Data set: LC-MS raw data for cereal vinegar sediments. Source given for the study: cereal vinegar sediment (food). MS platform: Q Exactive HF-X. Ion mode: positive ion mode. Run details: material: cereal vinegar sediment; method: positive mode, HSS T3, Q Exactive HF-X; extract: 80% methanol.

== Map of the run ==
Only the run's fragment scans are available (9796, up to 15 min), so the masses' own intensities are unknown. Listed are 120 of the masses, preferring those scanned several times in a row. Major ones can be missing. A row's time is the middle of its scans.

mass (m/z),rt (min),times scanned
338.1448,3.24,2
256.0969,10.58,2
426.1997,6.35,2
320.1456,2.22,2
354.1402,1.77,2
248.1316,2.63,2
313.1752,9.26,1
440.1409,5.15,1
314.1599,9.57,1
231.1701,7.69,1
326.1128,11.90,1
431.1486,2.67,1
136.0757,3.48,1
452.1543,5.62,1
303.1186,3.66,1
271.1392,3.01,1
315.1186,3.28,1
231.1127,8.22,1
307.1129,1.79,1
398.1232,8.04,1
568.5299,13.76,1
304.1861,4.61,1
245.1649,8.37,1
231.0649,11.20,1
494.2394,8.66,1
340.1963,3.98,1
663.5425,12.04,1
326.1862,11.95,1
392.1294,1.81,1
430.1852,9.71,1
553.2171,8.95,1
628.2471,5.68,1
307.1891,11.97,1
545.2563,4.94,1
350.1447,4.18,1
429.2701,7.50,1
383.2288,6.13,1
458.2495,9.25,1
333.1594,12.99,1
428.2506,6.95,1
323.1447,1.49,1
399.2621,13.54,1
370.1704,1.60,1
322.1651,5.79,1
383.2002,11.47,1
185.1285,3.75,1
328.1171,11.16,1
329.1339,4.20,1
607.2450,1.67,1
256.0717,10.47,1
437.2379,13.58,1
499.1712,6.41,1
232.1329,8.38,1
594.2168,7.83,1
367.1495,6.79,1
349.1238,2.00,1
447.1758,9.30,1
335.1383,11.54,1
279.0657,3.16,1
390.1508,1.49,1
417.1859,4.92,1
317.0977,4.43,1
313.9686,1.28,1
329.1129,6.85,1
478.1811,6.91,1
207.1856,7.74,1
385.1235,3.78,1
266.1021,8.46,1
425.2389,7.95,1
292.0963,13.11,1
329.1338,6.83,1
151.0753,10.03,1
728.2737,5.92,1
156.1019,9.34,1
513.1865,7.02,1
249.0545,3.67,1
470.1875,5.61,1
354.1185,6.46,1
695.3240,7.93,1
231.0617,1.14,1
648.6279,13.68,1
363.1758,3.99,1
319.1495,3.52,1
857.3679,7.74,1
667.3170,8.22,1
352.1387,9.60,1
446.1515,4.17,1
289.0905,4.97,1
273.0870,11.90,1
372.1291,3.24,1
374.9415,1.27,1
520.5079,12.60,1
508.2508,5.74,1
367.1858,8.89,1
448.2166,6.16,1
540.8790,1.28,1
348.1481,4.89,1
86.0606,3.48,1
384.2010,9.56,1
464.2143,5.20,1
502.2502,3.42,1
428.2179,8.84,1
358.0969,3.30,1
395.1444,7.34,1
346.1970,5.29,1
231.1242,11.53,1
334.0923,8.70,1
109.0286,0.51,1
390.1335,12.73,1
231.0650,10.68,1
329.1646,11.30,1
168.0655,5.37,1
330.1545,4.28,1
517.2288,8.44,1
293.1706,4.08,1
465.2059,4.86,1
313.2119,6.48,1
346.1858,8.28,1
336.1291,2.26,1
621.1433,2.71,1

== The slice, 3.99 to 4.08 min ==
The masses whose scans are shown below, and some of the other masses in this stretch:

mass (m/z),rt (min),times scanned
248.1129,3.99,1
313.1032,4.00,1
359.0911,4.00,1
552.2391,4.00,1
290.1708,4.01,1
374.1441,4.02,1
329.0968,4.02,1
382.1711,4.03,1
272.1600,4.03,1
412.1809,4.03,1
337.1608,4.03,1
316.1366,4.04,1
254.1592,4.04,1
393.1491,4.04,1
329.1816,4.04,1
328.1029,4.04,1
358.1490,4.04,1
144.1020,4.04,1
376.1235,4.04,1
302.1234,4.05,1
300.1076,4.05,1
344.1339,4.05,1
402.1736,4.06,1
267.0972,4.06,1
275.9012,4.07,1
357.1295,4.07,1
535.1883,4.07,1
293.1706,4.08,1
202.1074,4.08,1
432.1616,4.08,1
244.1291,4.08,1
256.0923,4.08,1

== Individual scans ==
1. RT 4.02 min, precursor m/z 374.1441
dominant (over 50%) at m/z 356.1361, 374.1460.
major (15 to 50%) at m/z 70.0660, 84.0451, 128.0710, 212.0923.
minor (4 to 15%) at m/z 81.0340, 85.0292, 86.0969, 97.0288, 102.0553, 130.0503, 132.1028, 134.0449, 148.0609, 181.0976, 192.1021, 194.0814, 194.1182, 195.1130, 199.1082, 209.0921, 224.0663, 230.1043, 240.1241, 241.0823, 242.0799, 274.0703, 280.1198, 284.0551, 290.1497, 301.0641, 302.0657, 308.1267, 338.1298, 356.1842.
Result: C16H24NO9+ fits the precursor's mass; [M+H]+ of C16H23NO9. Structure not assigned.
Peaks:
- 374.1460 C16H24NO9+ (precursor)
- 356.1361 C16H22NO8+
- 302.0657 C12H14O9+•
- 280.1198 C14H18NO5+
- 242.0799 C11H14O6+•
- 240.1241 C12H18NO4+
- 230.1043 C10H16NO5+
- 212.0923 C10H14NO4+
- 194.1182 C11H16NO2+
- 194.0814 C10H12NO3+
- 192.1021 C11H14NO2+
- 148.0609 C5H10NO4+
- 134.0449 C4H8NO4+
- 132.1028 C6H14NO2+
- 130.0503 C5H8NO3+
- 128.0710 C6H10NO2+
- 102.0553 C4H8NO2+
- 97.0288 C5H5O2+
- 86.0969 C5H12N+
- 85.0292 C4H5O2+
- 84.0451 C4H6NO+
- 81.0340 C5H5O+
- 70.0660 C4H8N+

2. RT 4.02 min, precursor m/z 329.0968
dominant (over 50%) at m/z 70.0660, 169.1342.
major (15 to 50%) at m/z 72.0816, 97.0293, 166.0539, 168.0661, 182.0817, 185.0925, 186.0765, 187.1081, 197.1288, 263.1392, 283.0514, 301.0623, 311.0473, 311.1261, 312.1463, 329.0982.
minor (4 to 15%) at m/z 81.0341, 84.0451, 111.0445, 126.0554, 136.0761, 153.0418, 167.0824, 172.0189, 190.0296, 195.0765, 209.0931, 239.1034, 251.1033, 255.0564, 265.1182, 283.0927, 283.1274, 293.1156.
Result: Low-mass fragments fit 168.0661 C8H10NO3+, 167.0824 C8H11N2O2+, 136.0761 C8H10NO+, 126.0554 C6H8NO2+, 111.0445 C6H7O2+, 97.0293 C5H5O2+, 84.0451 C4H6NO+, 81.0341 C5H5O+, 72.0816 C4H10N+, 70.0660 C4H8N+. Often a marker: 70.0660 (proline immonium); isomers are possible. No confident formula. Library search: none.

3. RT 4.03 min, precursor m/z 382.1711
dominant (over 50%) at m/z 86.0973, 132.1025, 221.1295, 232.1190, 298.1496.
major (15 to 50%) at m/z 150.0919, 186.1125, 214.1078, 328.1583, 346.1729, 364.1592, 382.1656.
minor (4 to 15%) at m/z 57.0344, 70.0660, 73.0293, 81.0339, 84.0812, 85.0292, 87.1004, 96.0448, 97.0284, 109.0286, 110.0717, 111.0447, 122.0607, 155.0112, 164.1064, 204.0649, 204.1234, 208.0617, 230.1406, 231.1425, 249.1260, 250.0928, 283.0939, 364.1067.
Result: Ion formula probably C15H28NO10+.
Peaks:
- 250.0928 C9H16NO7+
- 232.1190 C10H18NO5+
- 230.1406 C11H20NO4+
- 214.1078 C10H16NO4+
- 208.0617 C10H10NO4+
- 204.1234 C9H18NO4+
- 186.1125 C9H16NO3+
- 150.0919 C9H12NO+
- 132.1025 C6H14NO2+
- 122.0607 C7H8NO+
- 111.0447 C6H7O2+
- 109.0286 C6H5O2+
- 97.0284 C5H5O2+
- 96.0448 C5H6NO+
- 86.0973 C5H12N+
- 85.0292 C4H5O2+
- 84.0812 C5H10N+
- 81.0339 C5H5O+
- 73.0293 C3H5O2+
- 70.0660 C4H8N+
- 57.0344 C3H5O+

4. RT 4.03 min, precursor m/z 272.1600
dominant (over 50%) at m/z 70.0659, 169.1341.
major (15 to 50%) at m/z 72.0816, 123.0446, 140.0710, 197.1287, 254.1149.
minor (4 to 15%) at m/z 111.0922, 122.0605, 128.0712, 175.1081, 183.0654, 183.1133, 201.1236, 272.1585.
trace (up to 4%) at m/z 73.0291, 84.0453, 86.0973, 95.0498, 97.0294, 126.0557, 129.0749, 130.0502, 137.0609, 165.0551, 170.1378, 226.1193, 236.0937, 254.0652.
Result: Precursor loses C2H5NO2 to 197.1287. Tentative formulas, best first: C12H22N3O4+ 0.65. The first would be C12H21N3O4 as [M+H]+. Under C12H22N3O4+: assigned ions: 201.1236 C9H17N2O3+, 197.1287 C10H17N2O2+, 183.1133 C9H15N2O2+, 183.0654 C9H11O4+, 175.1081 C7H15N2O3+, 169.1341 C9H17N2O+, 140.0710 C7H10NO2+, 128.0712 C6H10NO2+, 123.0446 C7H7O2+, 122.0605 C7H8NO+, 111.0922 C6H11N2+, 72.0816 C4H10N+, 70.0659 C4H8N+. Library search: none.

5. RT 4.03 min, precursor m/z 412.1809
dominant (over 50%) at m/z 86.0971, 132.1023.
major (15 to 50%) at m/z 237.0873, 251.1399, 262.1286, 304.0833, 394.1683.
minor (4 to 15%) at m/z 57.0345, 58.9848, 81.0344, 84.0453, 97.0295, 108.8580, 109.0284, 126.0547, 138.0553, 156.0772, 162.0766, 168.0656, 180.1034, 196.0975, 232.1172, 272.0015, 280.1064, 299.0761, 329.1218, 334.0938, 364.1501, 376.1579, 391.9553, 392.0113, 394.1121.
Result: Low-mass fragments fit 156.0772 C6H10N3O2+, 138.0553 C7H8NO2+, 132.1023 C6H14NO2+, 86.0971 C5H12N+, 84.0453 C4H6NO+, 81.0344 C5H5O+. Often a marker: 86.0971 (leucine or isoleucine immonium); isomers are possible. No confident formula. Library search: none.

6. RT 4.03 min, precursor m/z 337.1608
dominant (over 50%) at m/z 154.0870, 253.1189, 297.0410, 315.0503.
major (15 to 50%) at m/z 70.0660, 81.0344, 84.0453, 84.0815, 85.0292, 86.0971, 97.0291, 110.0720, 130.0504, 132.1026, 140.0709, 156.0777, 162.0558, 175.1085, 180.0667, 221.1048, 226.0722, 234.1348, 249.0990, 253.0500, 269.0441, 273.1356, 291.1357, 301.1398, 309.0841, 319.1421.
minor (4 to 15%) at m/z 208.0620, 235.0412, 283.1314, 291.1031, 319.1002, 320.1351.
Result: Likely formula C13H24N2O8 ([M+H]+, ion C13H25N2O8+). A better scan would help confirm this.
Peaks:
- 320.1351 C13H22NO8+
- 301.1398 C13H21N2O6+
- 253.1189 C12H17N2O4+
- 249.0990 C10H17O7+
- 234.1348 C10H20NO5+
- 226.0722 C10H12NO5+
- 221.1048 C12H15NO3+•
- 208.0620 C10H10NO4+
- 180.0667 C9H10NO3+
- 175.1085 C7H15N2O3+
- 162.0558 C9H8NO2+
- 154.0870 C8H12NO2+
- 140.0709 C7H10NO2+
- 132.1026 C6H14NO2+
- 130.0504 C5H8NO3+
- 97.0291 C5H5O2+
- 86.0971 C5H12N+
- 85.0292 C4H5O2+
- 84.0815 C5H10N+
- 84.0453 C4H6NO+
- 81.0344 C5H5O+
- 70.0660 C4H8N+

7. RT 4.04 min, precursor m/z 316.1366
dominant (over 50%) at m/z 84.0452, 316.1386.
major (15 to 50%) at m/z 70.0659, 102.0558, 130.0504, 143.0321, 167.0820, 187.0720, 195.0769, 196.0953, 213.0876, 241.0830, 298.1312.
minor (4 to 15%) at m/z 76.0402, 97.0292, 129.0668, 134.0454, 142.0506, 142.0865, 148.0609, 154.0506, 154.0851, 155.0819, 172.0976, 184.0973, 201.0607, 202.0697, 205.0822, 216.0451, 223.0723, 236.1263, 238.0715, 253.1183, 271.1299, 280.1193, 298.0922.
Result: Ion formula probably C12H23NNaO7+. The call may need more than this one scan.
Peaks:
- 316.1386 C12H23NNaO7+ (precursor)
- 236.1263 C11H19NNaO3+
- 202.0697 C6H13NNaO5+
- 196.0953 C8H15NNaO3+
- 184.0973 C9H14NO3+
- 172.0976 C8H14NO3+
- 154.0851 C6H13NNaO2+
- 154.0506 C7H8NO3+
- 148.0609 C5H10NO4+
- 143.0321 C4H8NaO4+
- 142.0865 C7H12NO2+
- 142.0506 C6H8NO3+
- 134.0454 C4H8NO4+
- 130.0504 C5H8NO3+
- 102.0558 C4H8NO2+
- 97.0292 C5H5O2+
- 84.0452 C4H6NO+
- 76.0402 C2H6NO2+
- 70.0659 C4H8N+
Candidates for C12H23NO7 [M+Na]+, with the chance of each:
- 0.17 CC(C)CC(NC(C=O)C(O)C(O)C(O)CO)C(=O)O
- 0.03 CCC(C)C(NC(C=O)C(O)C(O)C(O)CO)C(=O)O (in silico)
- 0.80 not listed

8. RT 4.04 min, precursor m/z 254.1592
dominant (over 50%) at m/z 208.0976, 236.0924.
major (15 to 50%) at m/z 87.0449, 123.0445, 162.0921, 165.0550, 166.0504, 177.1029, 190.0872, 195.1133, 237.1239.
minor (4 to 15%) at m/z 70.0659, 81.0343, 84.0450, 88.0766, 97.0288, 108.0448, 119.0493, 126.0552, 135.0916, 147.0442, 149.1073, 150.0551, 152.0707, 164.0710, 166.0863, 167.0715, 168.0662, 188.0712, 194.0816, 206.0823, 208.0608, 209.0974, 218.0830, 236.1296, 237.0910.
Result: Low-mass fragments fit 108.0448 C6H6NO+, 88.0766 C4H10NO+, 84.0450 C4H6NO+, 81.0343 C5H5O+, 70.0659 C4H8N+. No confident formula. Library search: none.

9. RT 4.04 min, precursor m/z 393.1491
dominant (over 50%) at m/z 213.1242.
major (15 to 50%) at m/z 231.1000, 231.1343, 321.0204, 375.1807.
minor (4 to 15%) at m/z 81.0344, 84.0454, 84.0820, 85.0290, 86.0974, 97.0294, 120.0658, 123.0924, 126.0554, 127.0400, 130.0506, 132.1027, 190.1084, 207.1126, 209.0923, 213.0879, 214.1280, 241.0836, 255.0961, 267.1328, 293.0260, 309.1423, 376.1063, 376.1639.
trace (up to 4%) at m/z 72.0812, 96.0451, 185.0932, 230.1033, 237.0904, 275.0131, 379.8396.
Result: Low-mass fragments fit 132.1027 C6H14NO2+, 130.0506 C5H8NO3+, 127.0400 C6H7O3+, 126.0554 C6H8NO2+, 123.0924 C7H11N2+, 120.0658 C4H10NO3+, 97.0294 C5H5O2+, 86.0974 C5H12N+, 85.0290 C4H5O2+, 84.0454 C4H6NO+, 81.0344 C5H5O+. Tentative formulas, best first: C15H25N2O10+ 0.10. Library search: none.

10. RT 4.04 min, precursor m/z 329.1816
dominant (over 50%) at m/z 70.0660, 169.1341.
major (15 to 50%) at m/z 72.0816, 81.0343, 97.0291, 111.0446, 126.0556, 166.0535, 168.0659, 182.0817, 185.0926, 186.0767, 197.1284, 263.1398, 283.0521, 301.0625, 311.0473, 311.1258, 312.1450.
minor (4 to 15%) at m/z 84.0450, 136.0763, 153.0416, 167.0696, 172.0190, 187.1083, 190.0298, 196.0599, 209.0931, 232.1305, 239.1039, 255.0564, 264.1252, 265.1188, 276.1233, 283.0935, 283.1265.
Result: Low-mass fragments fit 169.1341 C9H17N2O+, 136.0763 C8H10NO+, 126.0556 C6H8NO2+, 111.0446 C6H7O2+, 97.0291 C5H5O2+, 84.0450 C4H6NO+, 81.0343 C5H5O+, 72.0816 C4H10N+, 70.0660 C4H8N+. Often a marker: 70.0660 (proline immonium); isomers are possible. Tentative formulas, best first: C14H25N4O5+ 0.17. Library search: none.

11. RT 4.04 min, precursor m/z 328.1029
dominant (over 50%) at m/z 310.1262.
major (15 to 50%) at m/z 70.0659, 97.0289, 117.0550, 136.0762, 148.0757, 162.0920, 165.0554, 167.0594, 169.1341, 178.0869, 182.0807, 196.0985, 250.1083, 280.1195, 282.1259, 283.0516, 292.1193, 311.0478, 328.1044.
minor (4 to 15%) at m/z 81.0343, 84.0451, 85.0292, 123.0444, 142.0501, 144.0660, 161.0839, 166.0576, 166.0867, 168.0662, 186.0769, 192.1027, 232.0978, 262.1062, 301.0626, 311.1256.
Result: Ion formula probably C14H18NO8+. The call may need more than this one scan.
Peaks:
- 328.1044 C14H18NO8+ (precursor)
- 250.1083 C13H16NO4+
- 232.0978 C13H14NO3+
- 196.0985 C10H14NO3+
- 192.1027 C11H14NO2+
- 186.0769 C8H12NO4+
- 178.0869 C10H12NO2+
- 168.0662 C8H10NO3+
- 167.0594 C8H9NO3+•
- 166.0867 C9H12NO2+
- 165.0554 C9H9O3+
- 162.0920 C10H12NO+
- 161.0839 C10H11NO+•
- 148.0757 C9H10NO+
- 144.0660 C6H10NO3+
- 142.0501 C6H8NO3+
- 136.0762 C8H10NO+
- 123.0444 C7H7O2+
- 117.0550 C5H9O3+
- 97.0289 C5H5O2+
- 85.0292 C4H5O2+
- 84.0451 C4H6NO+
- 81.0343 C5H5O+
- 70.0659 C4H8N+
Candidates for C14H17NO8 [M+H]+, with the chance of each:
- 0.31 O=C(O)CCC(NC(Cc1ccc(O)c(O)c1)C(=O)O)C(=O)O
- 0.69 not listed

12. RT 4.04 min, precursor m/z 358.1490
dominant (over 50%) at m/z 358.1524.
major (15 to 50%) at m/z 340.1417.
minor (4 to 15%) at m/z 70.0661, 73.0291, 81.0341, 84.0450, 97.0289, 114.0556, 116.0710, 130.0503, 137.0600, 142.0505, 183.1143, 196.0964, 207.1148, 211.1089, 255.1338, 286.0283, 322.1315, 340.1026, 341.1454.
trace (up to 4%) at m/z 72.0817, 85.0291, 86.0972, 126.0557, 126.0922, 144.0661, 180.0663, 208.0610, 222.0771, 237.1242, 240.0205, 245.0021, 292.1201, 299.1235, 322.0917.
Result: Ion formula probably C16H24NO8+.
Peaks:
- 358.1524 C16H24NO8+ (precursor)
- 340.1417 C16H22NO7+
- 292.1201 C15H18NO5+
- 222.0771 C11H12NO4+
- 208.0610 C10H10NO4+
- 180.0663 C9H10NO3+
- 144.0661 C6H10NO3+
- 142.0505 C6H8NO3+
- 137.0600 C8H9O2+
- 130.0503 C5H8NO3+
- 126.0922 C7H12NO+
- 126.0557 C6H8NO2+
- 116.0710 C5H10NO2+
- 114.0556 C5H8NO2+
- 97.0289 C5H5O2+
- 86.0972 C5H12N+
- 85.0291 C4H5O2+
- 84.0450 C4H6NO+
- 81.0341 C5H5O+
- 73.0291 C3H5O2+
- 72.0817 C4H10N+
- 70.0661 C4H8N+

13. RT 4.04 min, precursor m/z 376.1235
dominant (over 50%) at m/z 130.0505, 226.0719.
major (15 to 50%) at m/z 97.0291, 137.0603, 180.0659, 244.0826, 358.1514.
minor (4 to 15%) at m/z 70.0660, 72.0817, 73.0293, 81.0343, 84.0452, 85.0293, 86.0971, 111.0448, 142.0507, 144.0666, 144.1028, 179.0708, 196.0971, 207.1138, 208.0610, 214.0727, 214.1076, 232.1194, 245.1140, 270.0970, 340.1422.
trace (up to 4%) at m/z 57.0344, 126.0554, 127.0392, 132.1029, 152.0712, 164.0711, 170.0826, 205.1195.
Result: Ion formula probably C15H22NO10+. The call may need more than this one scan.
Peaks:
- 244.0826 C10H14NO6+
- 232.1194 C10H18NO5+
- 226.0719 C10H12NO5+
- 214.1076 C10H16NO4+
- 214.0727 C9H12NO5+
- 208.0610 C10H10NO4+
- 196.0971 C10H14NO3+
- 180.0659 C9H10NO3+
- 179.0708 C10H11O3+
- 144.1028 C7H14NO2+
- 144.0666 C6H10NO3+
- 142.0507 C6H8NO3+
- 137.0603 C8H9O2+
- 130.0505 C5H8NO3+
- 111.0448 C6H7O2+
- 97.0291 C5H5O2+
- 86.0971 C5H12N+
- 85.0293 C4H5O2+
- 84.0452 C4H6NO+
- 81.0343 C5H5O+
- 73.0293 C3H5O2+
- 72.0817 C4H10N+
- 70.0660 C4H8N+

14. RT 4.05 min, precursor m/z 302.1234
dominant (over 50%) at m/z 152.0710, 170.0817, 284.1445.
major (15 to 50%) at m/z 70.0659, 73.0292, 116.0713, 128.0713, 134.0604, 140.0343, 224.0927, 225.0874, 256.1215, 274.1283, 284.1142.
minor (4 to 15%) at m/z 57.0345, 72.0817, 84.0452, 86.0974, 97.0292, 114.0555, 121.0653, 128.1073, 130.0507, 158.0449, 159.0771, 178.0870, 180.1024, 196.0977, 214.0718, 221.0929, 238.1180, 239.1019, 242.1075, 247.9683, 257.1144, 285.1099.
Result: Precursor loses H2O to 284.1142, C5H8O4 to 170.0817. Low-mass fragments fit 170.0817 C8H12NO3+, 159.0771 C6H11N2O3+, 152.0710 C8H10NO2+, 140.0343 C6H6NO3+, 130.0507 C5H8NO3+, 128.1073 C7H14NO+, 128.0713 C6H10NO2+, 121.0653 C8H9O+, 116.0713 C5H10NO2+, 114.0555 C5H8NO2+, 97.0292 C5H5O2+, 86.0974 C5H12N+, 84.0452 C4H6NO+, 73.0292 C3H5O2+, 72.0817 C4H10N+, 70.0659 C4H8N+. Often a marker: 70.0659 (proline immonium); isomers are possible. No confident formula. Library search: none.

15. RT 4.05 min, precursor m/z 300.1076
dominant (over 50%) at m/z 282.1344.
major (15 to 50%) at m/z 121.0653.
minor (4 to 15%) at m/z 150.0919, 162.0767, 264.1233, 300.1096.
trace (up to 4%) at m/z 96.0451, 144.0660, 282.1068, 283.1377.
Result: Composition C13H18NO7+; not identified further. This ion alone may not settle the call. Some main peaks are unassigned, so the spectrum may be mixed.

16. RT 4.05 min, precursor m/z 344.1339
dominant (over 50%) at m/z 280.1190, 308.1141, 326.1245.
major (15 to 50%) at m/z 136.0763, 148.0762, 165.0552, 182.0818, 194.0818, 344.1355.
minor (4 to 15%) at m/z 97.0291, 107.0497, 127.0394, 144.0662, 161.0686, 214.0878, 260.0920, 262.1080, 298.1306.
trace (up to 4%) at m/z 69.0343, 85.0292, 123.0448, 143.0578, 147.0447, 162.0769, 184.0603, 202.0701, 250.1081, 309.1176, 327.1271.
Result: Likely formula C15H21NO8 ([M+H]+, ion C15H22NO8+).
Peaks:
- 344.1355 C15H22NO8+ (precursor)
- 326.1245 C15H20NO7+
- 308.1141 C15H18NO6+
- 298.1306 C14H20NO6+
- 280.1190 C14H18NO5+
- 262.1080 C14H16NO4+
- 260.0920 C14H14NO4+
- 214.0878 C13H12NO2+
- 194.0818 C10H12NO3+
- 182.0818 C9H12NO3+
- 165.0552 C9H9O3+
- 148.0762 C9H10NO+
- 144.0662 C6H10NO3+
- 136.0763 C8H10NO+
- 127.0394 C6H7O3+
- 107.0497 C7H7O+
- 97.0291 C5H5O2+
Candidates for C15H21NO8 [M+H]+, with the chance of each:
- 0.18 N-(1-deoxy-fructopyranos-1-yl)-tyrosine betaine, O=C(O)C(Cc1ccc(O)cc1)NCC1(O)OCC(O)C(O)C1O
- 0.17 N-Fructosyl tyrosine, O=C(O)C(Cc1ccc(O)cc1)NCC1(O)OC(CO)C(O)C1O
- 0.03 O=C(O)C(Cc1ccc(O)cc1)NCC(=O)C(O)C(O)C(O)CO
- 0.62 not listed

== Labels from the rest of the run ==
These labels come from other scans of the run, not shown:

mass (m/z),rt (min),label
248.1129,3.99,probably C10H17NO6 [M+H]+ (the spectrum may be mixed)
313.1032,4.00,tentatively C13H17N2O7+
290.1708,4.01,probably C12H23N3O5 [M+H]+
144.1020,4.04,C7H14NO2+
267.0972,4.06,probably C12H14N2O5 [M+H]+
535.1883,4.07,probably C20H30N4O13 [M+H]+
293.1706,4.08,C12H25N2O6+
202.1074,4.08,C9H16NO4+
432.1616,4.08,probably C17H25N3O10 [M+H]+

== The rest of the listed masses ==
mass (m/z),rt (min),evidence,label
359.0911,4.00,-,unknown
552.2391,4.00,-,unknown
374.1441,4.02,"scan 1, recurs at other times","probably C16H23NO9 [M+H]+ (perhaps background, or a peak's tail)"
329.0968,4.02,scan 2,unknown
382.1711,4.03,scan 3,tentatively C15H28NO10+
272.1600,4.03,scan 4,unknown
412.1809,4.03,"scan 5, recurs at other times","unknown (perhaps background, or a peak's tail)"
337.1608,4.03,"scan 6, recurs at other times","probably C13H24N2O8 [M+H]+ (perhaps background, or a peak's tail)"
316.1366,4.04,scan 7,tentatively C12H23NNaO7+
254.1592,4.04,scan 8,unknown
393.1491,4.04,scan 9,unknown
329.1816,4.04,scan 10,unknown
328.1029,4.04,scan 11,tentatively C14H18NO8+
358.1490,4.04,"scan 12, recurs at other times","tentatively C16H24NO8+ (perhaps background, or a peak's tail)"
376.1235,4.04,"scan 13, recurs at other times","tentatively C15H22NO10+ (perhaps background, or a peak's tail)"
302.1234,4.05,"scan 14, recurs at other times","unknown (perhaps background, or a peak's tail)"
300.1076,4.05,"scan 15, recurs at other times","probably C13H18NO7+ (the spectrum may be mixed) (perhaps background, or a peak's tail)"
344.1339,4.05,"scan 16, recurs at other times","probably C15H21NO8 [M+H]+ (perhaps background, or a peak's tail)"
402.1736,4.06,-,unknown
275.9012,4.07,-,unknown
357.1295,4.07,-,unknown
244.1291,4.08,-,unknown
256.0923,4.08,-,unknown